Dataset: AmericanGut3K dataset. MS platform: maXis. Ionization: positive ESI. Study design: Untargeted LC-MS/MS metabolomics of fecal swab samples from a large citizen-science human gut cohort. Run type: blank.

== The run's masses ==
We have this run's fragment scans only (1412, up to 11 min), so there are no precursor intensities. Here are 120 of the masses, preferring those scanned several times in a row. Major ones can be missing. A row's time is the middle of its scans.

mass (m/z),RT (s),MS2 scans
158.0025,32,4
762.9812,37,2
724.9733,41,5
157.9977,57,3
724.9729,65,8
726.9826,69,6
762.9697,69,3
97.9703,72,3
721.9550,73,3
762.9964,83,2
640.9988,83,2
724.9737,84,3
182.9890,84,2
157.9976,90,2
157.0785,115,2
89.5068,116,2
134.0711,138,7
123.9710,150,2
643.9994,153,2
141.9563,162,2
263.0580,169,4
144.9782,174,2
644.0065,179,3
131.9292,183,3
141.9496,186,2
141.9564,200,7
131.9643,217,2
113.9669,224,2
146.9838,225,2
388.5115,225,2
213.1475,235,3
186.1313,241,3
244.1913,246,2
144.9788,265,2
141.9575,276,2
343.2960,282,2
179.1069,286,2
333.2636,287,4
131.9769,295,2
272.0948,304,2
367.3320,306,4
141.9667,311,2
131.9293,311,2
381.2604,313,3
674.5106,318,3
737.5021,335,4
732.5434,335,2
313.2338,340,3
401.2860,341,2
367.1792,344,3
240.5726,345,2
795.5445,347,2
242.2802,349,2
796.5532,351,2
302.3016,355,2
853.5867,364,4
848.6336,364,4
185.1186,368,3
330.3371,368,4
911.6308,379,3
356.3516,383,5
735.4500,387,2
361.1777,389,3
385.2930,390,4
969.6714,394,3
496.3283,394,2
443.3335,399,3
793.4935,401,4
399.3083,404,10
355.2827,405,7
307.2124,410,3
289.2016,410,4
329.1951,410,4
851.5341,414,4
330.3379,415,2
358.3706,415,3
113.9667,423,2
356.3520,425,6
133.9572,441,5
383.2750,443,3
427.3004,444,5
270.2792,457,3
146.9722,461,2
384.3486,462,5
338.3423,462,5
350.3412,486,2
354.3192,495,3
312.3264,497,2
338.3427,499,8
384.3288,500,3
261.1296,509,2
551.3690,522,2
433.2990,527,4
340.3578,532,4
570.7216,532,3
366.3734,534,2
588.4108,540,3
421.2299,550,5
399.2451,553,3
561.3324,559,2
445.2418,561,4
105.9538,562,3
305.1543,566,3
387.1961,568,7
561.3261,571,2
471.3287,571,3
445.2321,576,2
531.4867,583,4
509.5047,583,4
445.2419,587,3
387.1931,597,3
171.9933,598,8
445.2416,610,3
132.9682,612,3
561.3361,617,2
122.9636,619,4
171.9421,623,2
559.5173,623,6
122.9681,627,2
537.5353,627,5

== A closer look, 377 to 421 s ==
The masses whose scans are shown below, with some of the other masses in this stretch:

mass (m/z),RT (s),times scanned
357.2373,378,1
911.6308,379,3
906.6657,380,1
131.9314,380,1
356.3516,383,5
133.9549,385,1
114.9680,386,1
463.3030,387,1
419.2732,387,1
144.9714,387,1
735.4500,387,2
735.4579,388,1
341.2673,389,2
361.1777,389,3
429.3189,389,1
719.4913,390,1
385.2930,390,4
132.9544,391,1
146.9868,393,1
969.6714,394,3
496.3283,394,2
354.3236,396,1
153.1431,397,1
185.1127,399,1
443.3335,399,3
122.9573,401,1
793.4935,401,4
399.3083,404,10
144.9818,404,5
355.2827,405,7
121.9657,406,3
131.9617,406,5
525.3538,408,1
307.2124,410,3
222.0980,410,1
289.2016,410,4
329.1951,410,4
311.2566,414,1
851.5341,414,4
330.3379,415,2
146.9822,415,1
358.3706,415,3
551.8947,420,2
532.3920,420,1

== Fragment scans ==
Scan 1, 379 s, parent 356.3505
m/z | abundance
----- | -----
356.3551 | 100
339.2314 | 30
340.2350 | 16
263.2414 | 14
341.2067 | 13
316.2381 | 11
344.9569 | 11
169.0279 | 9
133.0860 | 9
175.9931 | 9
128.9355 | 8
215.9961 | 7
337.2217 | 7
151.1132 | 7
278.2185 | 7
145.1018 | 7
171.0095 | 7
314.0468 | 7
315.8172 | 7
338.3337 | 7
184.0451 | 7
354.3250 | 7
Not annotated.

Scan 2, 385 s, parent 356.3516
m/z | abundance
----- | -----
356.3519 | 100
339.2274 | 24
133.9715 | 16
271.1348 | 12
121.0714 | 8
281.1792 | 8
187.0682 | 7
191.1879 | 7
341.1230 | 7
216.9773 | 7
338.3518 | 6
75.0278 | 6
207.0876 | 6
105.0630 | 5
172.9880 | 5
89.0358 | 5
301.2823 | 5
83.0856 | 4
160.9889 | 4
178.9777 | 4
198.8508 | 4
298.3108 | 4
Best ion formula, uncertain: C22H46NO2+.

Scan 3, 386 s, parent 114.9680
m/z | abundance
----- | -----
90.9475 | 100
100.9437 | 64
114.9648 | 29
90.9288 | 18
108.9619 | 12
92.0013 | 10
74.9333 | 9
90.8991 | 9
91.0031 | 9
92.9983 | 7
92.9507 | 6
Likely inorganic or metal-containing ion.

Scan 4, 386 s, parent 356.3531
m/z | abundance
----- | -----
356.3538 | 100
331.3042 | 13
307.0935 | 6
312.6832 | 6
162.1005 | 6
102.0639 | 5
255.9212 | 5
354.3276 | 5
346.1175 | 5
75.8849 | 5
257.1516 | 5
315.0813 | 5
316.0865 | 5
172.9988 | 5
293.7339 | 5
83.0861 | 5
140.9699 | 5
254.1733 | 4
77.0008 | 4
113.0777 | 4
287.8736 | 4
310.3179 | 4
Best ion formula, uncertain: C22H46NO2+.

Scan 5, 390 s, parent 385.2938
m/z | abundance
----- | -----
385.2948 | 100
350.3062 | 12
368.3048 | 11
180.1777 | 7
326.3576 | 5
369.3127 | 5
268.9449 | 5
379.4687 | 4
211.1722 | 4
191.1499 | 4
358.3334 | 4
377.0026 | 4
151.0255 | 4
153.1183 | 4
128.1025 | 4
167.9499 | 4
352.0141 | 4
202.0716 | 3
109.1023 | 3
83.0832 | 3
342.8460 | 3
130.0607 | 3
Best ion formula, uncertain: C22H41O5+. This scan alone may not settle the call.

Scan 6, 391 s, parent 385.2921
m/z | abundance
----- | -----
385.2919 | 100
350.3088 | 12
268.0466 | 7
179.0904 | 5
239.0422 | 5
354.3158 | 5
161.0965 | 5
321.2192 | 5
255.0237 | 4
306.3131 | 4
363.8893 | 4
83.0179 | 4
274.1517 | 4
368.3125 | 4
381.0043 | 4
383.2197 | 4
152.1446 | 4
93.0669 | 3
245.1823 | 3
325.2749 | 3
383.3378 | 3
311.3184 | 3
Best ion formula, uncertain: C22H41O5+. This scan alone may not settle the call.

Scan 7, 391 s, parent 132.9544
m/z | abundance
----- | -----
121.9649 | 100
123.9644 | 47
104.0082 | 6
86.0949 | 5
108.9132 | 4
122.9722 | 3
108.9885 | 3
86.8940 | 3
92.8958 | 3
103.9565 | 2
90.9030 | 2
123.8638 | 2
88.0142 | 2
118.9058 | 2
Likely inorganic or metal-containing ion.

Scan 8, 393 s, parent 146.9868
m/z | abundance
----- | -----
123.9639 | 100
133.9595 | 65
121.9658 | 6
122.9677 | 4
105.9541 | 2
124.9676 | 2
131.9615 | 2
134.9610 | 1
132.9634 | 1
Likely inorganic or metal-containing ion.

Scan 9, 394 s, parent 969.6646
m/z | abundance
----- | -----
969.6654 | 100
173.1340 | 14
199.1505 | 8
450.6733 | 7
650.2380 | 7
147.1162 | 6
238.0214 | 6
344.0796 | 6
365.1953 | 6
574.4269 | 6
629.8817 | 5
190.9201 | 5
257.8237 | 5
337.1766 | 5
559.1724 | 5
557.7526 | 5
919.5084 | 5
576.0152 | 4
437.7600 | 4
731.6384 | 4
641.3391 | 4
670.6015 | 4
Best ion formula, uncertain: C48H98NaO17+. Another ion of the same compound would help confirm this.

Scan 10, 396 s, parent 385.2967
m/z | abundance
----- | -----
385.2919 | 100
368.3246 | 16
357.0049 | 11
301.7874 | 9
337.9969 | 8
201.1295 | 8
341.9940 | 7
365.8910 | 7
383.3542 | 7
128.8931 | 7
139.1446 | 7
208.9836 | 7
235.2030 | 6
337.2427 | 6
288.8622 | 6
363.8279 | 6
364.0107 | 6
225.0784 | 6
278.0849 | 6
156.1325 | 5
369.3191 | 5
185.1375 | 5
Best ion formula, uncertain: C22H41O5+. This scan alone may not settle the call.

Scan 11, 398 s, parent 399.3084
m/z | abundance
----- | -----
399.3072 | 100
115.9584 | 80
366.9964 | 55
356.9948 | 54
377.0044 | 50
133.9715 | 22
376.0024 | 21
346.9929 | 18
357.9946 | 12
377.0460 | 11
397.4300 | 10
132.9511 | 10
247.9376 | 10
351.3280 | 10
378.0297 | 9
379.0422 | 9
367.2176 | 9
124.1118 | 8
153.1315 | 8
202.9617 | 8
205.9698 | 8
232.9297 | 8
Best ion formula, uncertain: C21H44NaO5+. Another ion of the same compound would help confirm this. Some main peaks are unassigned, so the spectrum may be mixed.

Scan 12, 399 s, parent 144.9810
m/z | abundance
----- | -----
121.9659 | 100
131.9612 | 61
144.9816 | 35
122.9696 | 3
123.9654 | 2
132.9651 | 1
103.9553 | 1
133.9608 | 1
Likely inorganic or metal-containing ion.

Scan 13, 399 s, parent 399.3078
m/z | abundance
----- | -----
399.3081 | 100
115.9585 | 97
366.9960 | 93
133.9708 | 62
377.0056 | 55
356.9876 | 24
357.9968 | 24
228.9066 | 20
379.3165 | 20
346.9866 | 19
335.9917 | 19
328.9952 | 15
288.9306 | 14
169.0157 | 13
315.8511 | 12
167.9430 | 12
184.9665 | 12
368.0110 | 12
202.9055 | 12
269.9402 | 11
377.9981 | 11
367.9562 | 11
Best ion formula, uncertain: C21H44NaO5+. Another ion of the same compound would help confirm this. Some main peaks are unassigned, so the spectrum may be mixed.

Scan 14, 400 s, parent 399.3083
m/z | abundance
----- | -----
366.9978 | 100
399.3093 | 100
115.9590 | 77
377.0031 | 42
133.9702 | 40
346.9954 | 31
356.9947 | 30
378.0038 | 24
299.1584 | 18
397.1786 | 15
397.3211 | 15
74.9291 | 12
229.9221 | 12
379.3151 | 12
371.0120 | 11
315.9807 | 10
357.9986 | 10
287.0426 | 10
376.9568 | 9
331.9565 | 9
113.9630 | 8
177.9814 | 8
Best ion formula, uncertain: C21H44NaO5+. Another ion of the same compound would help confirm this. Some main peaks are unassigned, so the spectrum may be mixed.

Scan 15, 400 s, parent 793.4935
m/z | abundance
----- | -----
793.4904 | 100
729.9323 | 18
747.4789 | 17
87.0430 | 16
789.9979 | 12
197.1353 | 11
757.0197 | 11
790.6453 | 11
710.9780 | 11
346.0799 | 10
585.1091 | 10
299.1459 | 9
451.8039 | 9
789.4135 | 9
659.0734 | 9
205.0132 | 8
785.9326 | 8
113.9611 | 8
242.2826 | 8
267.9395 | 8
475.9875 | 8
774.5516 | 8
Composition C38H74NaO15+; not identified further. Another ion of the same compound would help confirm this.

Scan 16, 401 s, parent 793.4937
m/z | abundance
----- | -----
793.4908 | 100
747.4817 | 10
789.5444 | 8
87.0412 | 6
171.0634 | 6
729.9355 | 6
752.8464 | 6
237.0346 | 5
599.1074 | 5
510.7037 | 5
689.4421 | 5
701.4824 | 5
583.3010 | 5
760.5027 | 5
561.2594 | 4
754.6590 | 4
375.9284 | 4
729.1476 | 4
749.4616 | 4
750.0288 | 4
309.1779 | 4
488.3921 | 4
Composition C38H74NaO15+; not identified further. Another ion of the same compound would help confirm this.

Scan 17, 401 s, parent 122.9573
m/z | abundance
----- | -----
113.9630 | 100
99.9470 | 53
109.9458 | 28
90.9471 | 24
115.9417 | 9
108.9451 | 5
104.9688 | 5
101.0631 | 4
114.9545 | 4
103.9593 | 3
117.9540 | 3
Likely inorganic or metal-containing ion.

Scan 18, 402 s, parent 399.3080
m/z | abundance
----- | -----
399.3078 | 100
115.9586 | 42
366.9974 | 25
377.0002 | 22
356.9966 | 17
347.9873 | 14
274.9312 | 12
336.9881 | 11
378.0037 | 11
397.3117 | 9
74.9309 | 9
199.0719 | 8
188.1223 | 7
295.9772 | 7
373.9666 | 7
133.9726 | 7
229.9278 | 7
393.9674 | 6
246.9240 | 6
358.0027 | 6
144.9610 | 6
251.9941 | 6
Best ion formula, uncertain: C21H44NaO5+. Another ion of the same compound would help confirm this. Some main peaks are unassigned, so the spectrum may be mixed.

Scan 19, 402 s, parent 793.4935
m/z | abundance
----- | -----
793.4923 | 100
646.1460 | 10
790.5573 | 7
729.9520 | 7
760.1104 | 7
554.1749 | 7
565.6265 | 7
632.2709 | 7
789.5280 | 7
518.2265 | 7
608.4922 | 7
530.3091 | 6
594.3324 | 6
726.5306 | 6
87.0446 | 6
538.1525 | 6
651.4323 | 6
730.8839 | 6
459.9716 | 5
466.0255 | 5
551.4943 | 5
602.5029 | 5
Composition C38H74NaO15+; not identified further. Another ion of the same compound would help confirm this.

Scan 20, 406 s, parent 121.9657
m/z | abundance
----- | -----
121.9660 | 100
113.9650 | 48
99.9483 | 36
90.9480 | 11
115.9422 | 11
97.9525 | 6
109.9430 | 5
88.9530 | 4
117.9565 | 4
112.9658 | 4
Likely inorganic or metal-containing ion.

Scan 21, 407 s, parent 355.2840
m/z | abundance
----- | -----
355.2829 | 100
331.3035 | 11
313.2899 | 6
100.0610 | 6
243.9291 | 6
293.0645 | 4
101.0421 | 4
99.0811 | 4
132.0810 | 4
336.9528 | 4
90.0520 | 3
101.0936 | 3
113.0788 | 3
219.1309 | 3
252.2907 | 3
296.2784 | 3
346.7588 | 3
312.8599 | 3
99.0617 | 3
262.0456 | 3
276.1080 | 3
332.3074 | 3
Composition C21H39O4+; not identified further. This scan alone may not settle the call.

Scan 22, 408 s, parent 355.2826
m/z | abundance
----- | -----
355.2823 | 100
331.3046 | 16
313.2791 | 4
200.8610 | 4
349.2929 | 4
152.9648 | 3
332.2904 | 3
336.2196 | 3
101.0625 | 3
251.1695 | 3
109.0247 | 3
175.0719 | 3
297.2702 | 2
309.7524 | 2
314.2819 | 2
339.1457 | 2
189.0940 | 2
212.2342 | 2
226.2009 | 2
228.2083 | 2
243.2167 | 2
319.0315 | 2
Best ion formula, uncertain: C21H39O4+. This scan alone may not settle the call.

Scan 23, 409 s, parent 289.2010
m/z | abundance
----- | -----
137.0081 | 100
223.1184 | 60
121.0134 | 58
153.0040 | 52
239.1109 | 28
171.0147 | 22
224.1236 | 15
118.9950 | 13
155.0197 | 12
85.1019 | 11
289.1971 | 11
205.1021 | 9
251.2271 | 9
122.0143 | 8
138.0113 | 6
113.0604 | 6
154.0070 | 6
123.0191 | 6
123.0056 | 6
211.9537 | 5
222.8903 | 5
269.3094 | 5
Unassigned.

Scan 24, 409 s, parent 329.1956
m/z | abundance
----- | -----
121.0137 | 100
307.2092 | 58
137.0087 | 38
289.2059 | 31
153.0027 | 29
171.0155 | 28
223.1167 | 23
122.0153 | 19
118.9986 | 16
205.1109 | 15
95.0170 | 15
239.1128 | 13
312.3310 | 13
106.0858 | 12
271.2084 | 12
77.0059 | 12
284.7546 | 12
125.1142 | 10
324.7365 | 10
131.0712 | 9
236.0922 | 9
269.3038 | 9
Unassigned.

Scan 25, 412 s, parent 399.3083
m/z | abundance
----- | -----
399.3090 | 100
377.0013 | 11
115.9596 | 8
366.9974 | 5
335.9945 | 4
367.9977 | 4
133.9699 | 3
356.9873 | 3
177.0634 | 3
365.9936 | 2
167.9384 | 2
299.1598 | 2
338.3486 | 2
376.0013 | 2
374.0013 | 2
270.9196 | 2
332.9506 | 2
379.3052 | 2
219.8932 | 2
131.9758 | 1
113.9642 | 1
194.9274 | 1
Best ion formula, uncertain: C21H44NaO5+. Another ion of the same compound would help confirm this.

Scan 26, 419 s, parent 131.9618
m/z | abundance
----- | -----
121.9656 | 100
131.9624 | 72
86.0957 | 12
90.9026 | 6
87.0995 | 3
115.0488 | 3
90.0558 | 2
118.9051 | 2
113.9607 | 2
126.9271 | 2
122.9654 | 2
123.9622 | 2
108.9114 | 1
Likely inorganic or metal-containing ion. This scan alone may not settle the call.

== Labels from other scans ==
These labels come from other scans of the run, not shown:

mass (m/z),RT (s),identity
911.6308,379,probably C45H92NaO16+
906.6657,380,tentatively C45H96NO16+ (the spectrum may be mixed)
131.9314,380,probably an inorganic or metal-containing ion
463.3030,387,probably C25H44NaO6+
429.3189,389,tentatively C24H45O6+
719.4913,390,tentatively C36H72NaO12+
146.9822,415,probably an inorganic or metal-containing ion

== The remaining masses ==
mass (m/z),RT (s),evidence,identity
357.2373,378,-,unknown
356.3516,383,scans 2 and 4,tentatively C22H46NO2+
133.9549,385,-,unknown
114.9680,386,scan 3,probably an inorganic or metal-containing ion
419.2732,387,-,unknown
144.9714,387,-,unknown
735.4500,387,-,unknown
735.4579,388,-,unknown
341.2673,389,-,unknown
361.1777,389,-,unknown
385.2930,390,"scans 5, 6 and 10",tentatively C22H41O5+
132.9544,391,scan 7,probably an inorganic or metal-containing ion
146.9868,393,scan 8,probably an inorganic or metal-containing ion
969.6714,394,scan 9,tentatively C48H98NaO17+
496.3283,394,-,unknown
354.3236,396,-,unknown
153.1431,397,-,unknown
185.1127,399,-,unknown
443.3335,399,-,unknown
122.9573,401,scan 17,probably an inorganic or metal-containing ion
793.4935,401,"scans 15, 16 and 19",probably C38H74NaO15+
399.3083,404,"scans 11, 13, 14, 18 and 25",tentatively C21H44NaO5+ (the spectrum may be mixed)
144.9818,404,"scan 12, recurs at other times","probably an inorganic or metal-containing ion (perhaps background, or a peak's tail)"
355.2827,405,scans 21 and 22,probably C21H39O4+
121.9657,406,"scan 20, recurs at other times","probably an inorganic or metal-containing ion (perhaps background, or a peak's tail)"
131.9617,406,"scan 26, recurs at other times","probably an inorganic or metal-containing ion (perhaps background, or a peak's tail)"
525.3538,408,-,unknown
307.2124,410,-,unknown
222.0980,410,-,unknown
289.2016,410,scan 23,unknown
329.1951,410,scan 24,unknown
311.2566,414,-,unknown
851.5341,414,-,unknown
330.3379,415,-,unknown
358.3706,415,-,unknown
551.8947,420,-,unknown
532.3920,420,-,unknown